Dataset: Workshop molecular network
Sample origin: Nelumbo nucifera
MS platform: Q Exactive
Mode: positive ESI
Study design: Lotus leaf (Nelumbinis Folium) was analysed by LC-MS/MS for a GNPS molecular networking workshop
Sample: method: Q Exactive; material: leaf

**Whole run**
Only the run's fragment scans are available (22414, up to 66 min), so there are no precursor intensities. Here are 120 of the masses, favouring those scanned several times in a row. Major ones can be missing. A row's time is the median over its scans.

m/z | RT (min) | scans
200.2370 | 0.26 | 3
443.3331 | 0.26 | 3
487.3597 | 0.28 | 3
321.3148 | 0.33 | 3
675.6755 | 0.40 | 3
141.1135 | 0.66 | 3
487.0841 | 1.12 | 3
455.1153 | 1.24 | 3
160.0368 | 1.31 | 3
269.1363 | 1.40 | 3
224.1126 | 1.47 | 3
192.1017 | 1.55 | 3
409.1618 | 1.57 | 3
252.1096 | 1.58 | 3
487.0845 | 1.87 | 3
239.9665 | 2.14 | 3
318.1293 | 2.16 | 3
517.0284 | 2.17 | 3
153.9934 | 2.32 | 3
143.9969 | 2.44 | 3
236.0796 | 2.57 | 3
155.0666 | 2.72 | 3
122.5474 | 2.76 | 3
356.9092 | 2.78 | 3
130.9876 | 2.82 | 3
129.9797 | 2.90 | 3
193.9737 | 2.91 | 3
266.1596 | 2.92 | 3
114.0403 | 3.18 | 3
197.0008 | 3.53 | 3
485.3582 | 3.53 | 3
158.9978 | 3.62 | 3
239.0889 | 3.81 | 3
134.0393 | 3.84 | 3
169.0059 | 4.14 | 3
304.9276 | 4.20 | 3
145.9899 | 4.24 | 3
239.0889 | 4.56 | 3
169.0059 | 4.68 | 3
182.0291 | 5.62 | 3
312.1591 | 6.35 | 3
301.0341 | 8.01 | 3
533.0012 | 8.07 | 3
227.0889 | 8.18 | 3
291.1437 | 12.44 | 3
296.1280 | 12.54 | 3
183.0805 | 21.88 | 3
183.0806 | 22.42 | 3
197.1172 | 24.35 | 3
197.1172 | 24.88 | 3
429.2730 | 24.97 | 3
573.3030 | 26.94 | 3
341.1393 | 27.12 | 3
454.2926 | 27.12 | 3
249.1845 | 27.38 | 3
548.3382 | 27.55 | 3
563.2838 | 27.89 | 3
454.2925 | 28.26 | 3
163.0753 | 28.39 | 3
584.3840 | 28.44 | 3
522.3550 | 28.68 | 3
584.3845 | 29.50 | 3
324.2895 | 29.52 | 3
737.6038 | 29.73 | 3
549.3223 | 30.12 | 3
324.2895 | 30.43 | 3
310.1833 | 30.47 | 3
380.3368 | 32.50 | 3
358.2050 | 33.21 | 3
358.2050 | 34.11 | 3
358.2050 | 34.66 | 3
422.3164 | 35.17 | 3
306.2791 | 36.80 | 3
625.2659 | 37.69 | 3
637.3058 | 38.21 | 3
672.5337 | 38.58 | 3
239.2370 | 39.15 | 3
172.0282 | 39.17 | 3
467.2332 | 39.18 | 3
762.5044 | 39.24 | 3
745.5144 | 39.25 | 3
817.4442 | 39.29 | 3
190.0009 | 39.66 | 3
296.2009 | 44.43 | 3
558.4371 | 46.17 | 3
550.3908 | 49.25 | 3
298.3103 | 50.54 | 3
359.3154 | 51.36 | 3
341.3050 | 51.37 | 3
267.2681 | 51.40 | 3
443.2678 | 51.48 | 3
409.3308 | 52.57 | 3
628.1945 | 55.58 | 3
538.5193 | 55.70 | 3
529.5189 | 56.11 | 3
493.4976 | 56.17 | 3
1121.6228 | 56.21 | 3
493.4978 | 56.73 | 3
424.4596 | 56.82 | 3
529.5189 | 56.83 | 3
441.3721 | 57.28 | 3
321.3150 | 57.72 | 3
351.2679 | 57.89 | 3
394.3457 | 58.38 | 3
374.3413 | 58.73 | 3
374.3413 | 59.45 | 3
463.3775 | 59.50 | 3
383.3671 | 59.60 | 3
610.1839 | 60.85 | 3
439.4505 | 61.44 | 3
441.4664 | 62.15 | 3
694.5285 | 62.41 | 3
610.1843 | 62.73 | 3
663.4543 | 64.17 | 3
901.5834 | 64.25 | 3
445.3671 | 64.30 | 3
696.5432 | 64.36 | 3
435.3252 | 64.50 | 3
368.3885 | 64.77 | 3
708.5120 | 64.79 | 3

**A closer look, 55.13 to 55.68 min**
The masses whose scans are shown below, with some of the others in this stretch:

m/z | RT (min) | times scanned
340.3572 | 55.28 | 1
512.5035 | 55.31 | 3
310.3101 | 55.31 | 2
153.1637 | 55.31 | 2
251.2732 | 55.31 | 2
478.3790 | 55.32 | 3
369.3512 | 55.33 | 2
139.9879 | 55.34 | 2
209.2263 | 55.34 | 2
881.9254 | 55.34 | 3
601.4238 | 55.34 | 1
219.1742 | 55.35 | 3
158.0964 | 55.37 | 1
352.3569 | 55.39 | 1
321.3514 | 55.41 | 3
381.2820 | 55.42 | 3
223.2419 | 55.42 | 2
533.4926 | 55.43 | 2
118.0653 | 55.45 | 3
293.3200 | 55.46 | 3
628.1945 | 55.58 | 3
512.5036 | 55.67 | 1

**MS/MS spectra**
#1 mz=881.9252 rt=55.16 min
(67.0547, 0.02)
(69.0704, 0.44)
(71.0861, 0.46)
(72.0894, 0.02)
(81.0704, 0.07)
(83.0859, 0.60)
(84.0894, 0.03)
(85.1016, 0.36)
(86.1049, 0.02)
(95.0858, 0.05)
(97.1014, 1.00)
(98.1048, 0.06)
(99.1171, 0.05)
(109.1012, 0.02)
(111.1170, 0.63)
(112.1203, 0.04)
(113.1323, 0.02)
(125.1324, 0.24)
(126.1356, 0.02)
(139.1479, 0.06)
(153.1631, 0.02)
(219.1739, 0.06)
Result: By mass alone: 111.1170 C8H15+, 97.1014 C7H13+, 85.1016 C6H13+, 83.0859 C6H11+, 71.0861 C5H11+.

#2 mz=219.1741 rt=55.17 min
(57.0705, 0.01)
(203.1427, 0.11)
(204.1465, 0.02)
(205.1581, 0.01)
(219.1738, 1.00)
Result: Likely formula C15H22O ([M+H]+, ion C15H23O+).
Ranked candidates for C15H22O [M+H]+: 3,5-Di-tert-butylbenzaldehyde, CC(C)(C)c1cc(C=O)cc(C(C)(C)C)c1 7% | 3,3-dimethyl-1-(4-propan-2-ylphenyl)butan-1-one, CC(C)c1ccc(C(=O)CC(C)(C)C)cc1 4% | 2,2,3,4,5,6,7-heptamethyl-4H-1-benzofuran, CC1=C2OC(C)(C)C(C)=C2C(C)C(C)=C1C 3% | not listed 86%

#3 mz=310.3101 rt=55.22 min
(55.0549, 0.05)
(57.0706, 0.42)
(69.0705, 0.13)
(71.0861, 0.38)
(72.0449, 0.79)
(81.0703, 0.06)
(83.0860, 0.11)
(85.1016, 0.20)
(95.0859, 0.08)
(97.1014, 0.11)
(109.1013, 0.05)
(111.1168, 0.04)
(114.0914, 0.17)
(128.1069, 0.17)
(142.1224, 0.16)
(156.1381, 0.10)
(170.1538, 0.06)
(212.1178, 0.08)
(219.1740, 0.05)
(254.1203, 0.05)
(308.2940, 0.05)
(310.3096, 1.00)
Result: Likely formula C20H39NO ([M+H]+, ion C20H40NO+).

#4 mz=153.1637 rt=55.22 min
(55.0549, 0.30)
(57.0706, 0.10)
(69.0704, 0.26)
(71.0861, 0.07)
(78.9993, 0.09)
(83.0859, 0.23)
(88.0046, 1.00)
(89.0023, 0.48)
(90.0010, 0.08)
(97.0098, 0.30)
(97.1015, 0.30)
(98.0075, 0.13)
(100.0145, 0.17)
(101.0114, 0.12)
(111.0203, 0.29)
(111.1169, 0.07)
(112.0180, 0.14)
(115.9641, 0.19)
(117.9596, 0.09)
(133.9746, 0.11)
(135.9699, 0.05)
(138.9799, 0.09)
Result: Neutral losses: C4H8 to 97.1015. Peaks explained: 97.1015 C7H13+, 55.0549 C4H7+. Best ion formula, uncertain: C11H21+. Much of the strong signal is not assigned to this ion.

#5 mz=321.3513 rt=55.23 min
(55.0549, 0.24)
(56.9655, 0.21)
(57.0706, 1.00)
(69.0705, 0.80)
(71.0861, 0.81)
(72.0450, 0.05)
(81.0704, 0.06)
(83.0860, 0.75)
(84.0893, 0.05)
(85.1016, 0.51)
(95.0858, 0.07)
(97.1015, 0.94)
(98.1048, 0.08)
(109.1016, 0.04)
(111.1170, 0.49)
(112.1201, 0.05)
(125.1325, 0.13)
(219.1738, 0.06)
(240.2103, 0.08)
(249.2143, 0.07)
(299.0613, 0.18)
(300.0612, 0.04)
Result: Assigned ions: 97.1015 C7H13+, 71.0861 C5H11+, 57.0706 C4H9+. Best ion formula, uncertain: C23H45+.

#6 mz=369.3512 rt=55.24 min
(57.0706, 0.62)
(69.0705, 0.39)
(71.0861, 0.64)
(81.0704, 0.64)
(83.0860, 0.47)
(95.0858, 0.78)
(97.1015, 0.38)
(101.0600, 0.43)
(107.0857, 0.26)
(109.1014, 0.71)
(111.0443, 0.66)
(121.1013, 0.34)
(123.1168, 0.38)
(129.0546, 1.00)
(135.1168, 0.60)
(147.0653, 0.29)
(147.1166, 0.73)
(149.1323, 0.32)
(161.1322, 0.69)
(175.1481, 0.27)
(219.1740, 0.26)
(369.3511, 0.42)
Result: Ion formula C27H45+; adduct and structure open.

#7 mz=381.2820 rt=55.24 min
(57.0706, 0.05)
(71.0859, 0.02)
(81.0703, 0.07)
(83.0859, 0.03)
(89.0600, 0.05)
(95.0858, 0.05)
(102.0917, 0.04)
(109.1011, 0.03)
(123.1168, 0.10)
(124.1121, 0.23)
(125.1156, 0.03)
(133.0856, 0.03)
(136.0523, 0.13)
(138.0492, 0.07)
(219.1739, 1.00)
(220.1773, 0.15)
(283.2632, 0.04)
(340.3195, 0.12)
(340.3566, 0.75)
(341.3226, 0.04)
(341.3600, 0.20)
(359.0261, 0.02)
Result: By mass alone: 124.1121 C8H14N+, 123.1168 C9H15+, 81.0703 C6H9+.

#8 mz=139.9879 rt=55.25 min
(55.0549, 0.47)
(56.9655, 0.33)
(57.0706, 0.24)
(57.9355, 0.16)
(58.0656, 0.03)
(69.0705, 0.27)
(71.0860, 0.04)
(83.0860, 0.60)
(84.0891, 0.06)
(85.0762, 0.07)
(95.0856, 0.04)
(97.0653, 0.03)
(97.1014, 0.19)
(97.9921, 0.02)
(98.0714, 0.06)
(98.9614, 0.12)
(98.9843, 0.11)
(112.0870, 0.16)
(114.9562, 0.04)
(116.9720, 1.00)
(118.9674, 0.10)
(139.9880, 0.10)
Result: Reads as inorganic or metal-containing ion. This scan alone may not settle the call.

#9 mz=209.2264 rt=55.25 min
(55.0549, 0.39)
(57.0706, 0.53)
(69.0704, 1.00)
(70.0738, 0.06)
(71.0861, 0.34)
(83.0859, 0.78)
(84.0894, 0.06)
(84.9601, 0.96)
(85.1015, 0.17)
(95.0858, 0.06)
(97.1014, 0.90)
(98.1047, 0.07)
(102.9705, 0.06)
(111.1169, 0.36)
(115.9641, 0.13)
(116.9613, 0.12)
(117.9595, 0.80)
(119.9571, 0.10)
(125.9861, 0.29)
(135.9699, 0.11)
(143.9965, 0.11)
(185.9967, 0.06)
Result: Fragments: 97.1014 C7H13+, 83.0859 C6H11+, 69.0704 C5H9+. Best ion formula, uncertain: C15H29+.

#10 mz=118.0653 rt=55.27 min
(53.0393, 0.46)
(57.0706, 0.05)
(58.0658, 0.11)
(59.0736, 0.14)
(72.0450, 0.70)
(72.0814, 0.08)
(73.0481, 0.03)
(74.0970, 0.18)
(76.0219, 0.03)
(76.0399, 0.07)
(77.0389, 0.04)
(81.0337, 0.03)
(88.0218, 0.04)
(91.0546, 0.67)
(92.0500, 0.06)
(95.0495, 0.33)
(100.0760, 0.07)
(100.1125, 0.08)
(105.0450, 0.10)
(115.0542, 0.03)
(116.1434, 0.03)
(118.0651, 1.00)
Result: Neutral losses: HCN to 91.0546. Ion formula C8H8N+; adduct and structure open.

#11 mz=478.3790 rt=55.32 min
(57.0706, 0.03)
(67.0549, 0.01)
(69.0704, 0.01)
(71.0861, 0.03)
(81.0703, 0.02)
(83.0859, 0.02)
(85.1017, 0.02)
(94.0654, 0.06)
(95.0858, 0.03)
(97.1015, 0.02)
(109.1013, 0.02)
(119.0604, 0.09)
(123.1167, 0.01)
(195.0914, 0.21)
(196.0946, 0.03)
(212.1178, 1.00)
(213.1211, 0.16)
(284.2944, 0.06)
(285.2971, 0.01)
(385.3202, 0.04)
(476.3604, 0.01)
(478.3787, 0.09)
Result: Fragments: 284.2944 C18H38NO+, 212.1178 C13H14N3+, 195.0914 C13H11N2+, 119.0604 C7H7N2+, 94.0654 C6H8N+. Likely formula C31H47N3O ([M+H]+, ion C31H48N3O+). Likely class: Benzene and substituted derivatives.
Ranked candidates for C31H47N3O [M+H]+: CCCCCCCCCCCCCCCCCC(=O)NC(=Nc1ccccc1)Nc1ccccc1 (in silico) 20% | not listed 80%

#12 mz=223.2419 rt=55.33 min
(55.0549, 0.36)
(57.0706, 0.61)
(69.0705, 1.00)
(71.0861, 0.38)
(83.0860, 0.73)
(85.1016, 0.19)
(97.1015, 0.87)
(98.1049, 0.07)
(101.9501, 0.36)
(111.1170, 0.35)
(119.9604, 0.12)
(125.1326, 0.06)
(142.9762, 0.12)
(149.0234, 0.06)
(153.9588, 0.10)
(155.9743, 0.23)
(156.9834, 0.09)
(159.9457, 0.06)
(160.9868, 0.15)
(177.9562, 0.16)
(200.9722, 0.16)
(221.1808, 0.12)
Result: Ion formula C16H31+; adduct and structure open.

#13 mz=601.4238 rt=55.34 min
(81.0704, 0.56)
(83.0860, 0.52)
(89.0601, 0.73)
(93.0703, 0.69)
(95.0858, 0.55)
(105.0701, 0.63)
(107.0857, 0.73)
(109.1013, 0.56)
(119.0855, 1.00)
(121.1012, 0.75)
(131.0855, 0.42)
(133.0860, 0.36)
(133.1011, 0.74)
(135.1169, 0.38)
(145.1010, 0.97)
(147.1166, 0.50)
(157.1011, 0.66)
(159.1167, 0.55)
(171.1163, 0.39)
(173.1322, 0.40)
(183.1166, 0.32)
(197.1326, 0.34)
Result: Fragment formulas: 145.1010 C11H13+, 121.1012 C9H13+, 119.0855 C9H11+. Ion formula C40H57O4+; adduct and structure open.

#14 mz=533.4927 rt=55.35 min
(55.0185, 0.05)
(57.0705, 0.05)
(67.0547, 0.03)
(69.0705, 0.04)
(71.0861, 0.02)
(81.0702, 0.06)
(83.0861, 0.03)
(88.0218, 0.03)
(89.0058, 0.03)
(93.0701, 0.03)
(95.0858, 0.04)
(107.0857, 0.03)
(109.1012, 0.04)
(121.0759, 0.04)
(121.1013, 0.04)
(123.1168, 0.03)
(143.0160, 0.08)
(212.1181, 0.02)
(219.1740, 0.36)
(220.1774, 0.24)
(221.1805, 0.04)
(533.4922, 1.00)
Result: By mass alone: 121.1013 C9H13+, 121.0759 C7H9N2+, 109.1012 C8H13+, 95.0858 C7H11+, 81.0702 C6H9+.

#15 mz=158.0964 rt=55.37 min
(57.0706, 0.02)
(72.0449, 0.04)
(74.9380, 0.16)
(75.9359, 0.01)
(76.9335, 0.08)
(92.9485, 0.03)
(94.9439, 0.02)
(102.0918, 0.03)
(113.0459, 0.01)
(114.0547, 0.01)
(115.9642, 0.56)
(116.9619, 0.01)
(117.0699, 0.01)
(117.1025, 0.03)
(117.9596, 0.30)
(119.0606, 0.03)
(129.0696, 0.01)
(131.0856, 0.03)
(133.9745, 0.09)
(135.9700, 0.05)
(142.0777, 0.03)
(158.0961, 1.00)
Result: Best ion formula, uncertain: C11H12N+. The call may need more than this one scan.

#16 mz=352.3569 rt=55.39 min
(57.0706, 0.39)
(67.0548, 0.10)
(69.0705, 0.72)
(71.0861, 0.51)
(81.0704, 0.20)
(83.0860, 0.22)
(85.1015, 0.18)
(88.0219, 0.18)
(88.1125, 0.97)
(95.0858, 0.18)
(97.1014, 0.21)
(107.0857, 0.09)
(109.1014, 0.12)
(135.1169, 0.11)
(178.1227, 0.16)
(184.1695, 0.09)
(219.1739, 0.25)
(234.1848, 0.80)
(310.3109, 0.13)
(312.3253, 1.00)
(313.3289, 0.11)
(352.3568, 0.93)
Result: Neutral losses: C3H6 to 310.3109. Fragments: 97.1014 C7H13+, 88.1125 C5H14N+, 83.0860 C6H11+, 71.0861 C5H11+, 69.0705 C5H9+, 57.0706 C4H9+. Ion formula C23H46NO+; adduct and structure open.

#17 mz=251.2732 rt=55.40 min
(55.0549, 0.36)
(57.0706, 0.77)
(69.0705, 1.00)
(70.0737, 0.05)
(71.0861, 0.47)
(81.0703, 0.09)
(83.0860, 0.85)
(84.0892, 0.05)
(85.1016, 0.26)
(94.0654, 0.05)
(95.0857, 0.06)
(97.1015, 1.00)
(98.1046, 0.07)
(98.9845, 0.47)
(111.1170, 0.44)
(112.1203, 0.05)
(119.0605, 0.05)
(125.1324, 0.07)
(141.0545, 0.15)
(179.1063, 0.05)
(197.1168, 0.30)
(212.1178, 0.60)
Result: Ion formula C18H35+; adduct and structure open.

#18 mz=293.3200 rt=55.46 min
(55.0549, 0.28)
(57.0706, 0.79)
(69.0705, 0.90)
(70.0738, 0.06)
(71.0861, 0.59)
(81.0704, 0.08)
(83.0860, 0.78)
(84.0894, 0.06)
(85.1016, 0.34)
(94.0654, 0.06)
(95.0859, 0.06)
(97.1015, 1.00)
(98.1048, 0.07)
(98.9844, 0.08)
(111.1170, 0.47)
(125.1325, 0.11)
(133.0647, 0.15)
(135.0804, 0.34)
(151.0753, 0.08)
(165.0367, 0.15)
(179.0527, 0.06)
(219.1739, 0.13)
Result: Ion formula C21H41+; adduct and structure open.

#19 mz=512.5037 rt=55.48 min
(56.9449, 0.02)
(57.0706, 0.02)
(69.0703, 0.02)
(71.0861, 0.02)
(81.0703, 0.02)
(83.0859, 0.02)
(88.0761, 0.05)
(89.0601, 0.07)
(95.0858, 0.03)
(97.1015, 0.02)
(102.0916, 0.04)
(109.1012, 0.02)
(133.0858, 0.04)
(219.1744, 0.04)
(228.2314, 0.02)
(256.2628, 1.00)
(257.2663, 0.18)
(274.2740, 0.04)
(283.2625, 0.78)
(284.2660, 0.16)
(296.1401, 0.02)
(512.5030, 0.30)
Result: Ion formula C32H66NO3+; adduct and structure open.

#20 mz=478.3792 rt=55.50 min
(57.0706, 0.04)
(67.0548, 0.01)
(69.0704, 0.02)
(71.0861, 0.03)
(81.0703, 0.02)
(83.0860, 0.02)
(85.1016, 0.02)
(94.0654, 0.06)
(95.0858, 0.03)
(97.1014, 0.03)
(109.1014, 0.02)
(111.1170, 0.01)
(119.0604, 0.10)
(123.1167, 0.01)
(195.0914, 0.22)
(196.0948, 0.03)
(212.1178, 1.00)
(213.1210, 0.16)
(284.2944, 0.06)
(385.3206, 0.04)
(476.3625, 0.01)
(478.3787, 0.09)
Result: Likely formula C31H47N3O ([M+H]+, ion C31H48N3O+).
Ranked candidates for C31H47N3O [M+H]+: CCCCCCCCCCCCCCCCCC(=O)NC(=Nc1ccccc1)Nc1ccccc1 (in silico) 20% | not listed 80%

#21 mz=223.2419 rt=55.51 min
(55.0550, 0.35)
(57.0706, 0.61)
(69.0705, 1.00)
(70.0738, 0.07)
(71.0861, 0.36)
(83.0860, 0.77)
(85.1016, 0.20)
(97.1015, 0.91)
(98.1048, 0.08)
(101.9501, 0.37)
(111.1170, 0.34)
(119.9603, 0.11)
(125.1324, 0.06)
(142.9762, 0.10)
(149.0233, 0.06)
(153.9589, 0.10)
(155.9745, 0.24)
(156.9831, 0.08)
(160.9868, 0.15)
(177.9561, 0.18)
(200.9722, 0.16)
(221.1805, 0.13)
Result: Ion formula C16H31+; adduct and structure open.

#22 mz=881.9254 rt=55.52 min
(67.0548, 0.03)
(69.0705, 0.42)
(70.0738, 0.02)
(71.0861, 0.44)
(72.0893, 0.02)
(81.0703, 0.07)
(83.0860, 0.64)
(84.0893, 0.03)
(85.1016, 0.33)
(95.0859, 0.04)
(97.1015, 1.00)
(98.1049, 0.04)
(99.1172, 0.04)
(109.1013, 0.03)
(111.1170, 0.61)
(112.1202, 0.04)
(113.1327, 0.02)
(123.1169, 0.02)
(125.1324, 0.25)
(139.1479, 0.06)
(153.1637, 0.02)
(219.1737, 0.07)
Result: By mass alone: 125.1324 C9H17+, 111.1170 C8H15+, 97.1015 C7H13+, 85.1016 C6H13+, 83.0860 C6H11+.

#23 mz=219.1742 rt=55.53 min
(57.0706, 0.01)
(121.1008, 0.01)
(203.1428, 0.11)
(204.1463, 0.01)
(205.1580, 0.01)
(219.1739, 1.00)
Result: Fragments: 205.1580 C14H21O+, 203.1428 C14H19O+, 121.1008 C9H13+, 57.0706 C4H9+. Likely formula C15H22O ([M+H]+, ion C15H23O+).
Ranked candidates for C15H22O [M+H]+: C=C(C)C1(CCC=C=O)CCC(C)=CC1C 15% | [(2R,3R,4R)-3-methoxy-4,5-dimethylhex-5-en-2-yl]benzene, C=C(C)C(C)C(OC)C(C)c1ccccc1 7% | 2,2,3,4,5,6,7-heptamethyl-4H-1-benzofuran, CC1=C2OC(C)(C)C(C)=C2C(C)C(C)=C1C 5% | not listed 73%

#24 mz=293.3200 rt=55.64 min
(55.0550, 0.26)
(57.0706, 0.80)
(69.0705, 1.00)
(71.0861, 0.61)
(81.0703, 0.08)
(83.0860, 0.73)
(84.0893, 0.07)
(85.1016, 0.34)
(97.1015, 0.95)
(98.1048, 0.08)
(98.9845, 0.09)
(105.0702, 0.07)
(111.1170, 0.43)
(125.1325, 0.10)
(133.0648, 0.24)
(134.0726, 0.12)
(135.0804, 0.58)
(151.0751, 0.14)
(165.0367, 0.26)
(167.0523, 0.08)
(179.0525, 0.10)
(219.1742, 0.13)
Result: Ion formula C21H41+; adduct and structure open.

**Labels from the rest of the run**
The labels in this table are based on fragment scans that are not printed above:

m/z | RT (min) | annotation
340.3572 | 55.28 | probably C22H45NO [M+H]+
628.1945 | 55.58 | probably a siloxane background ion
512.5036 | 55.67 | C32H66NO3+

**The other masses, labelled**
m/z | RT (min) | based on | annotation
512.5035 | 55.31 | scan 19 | C32H66NO3+
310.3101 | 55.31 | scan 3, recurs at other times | probably C20H39NO [M+H]+ (perhaps background, or a peak's tail)
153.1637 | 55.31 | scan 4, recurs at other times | tentatively C11H21+ (the spectrum may be mixed) (perhaps background, or a peak's tail)
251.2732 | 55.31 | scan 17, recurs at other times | C18H35+ (perhaps background, or a peak's tail)
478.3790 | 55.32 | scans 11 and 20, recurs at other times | probably C31H47N3O [M+H]+ (perhaps background, or a peak's tail)
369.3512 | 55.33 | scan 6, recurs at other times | C27H45+ (perhaps background, or a peak's tail)
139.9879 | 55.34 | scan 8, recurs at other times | probably an inorganic or metal-containing ion (perhaps background, or a peak's tail)
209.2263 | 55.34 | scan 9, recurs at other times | tentatively C15H29+ (perhaps background, or a peak's tail)
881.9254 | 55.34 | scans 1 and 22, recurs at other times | unknown (perhaps background, or a peak's tail)
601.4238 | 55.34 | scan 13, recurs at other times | C40H57O4+ (perhaps background, or a peak's tail)
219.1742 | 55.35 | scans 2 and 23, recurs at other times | probably C15H22O [M+H]+ (perhaps background, or a peak's tail)
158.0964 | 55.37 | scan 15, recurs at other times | tentatively C11H12N+ (perhaps background, or a peak's tail)
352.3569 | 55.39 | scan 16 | C23H46NO+
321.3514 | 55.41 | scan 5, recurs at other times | tentatively C23H45+ (perhaps background, or a peak's tail)
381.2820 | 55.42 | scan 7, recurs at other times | unknown (perhaps background, or a peak's tail)
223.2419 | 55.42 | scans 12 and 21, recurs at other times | C16H31+ (perhaps background, or a peak's tail)
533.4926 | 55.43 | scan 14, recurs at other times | unknown (perhaps background, or a peak's tail)
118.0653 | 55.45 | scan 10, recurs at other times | probably C8H8N+ (perhaps background, or a peak's tail)
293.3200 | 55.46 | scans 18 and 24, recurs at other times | C21H41+ (perhaps background, or a peak's tail)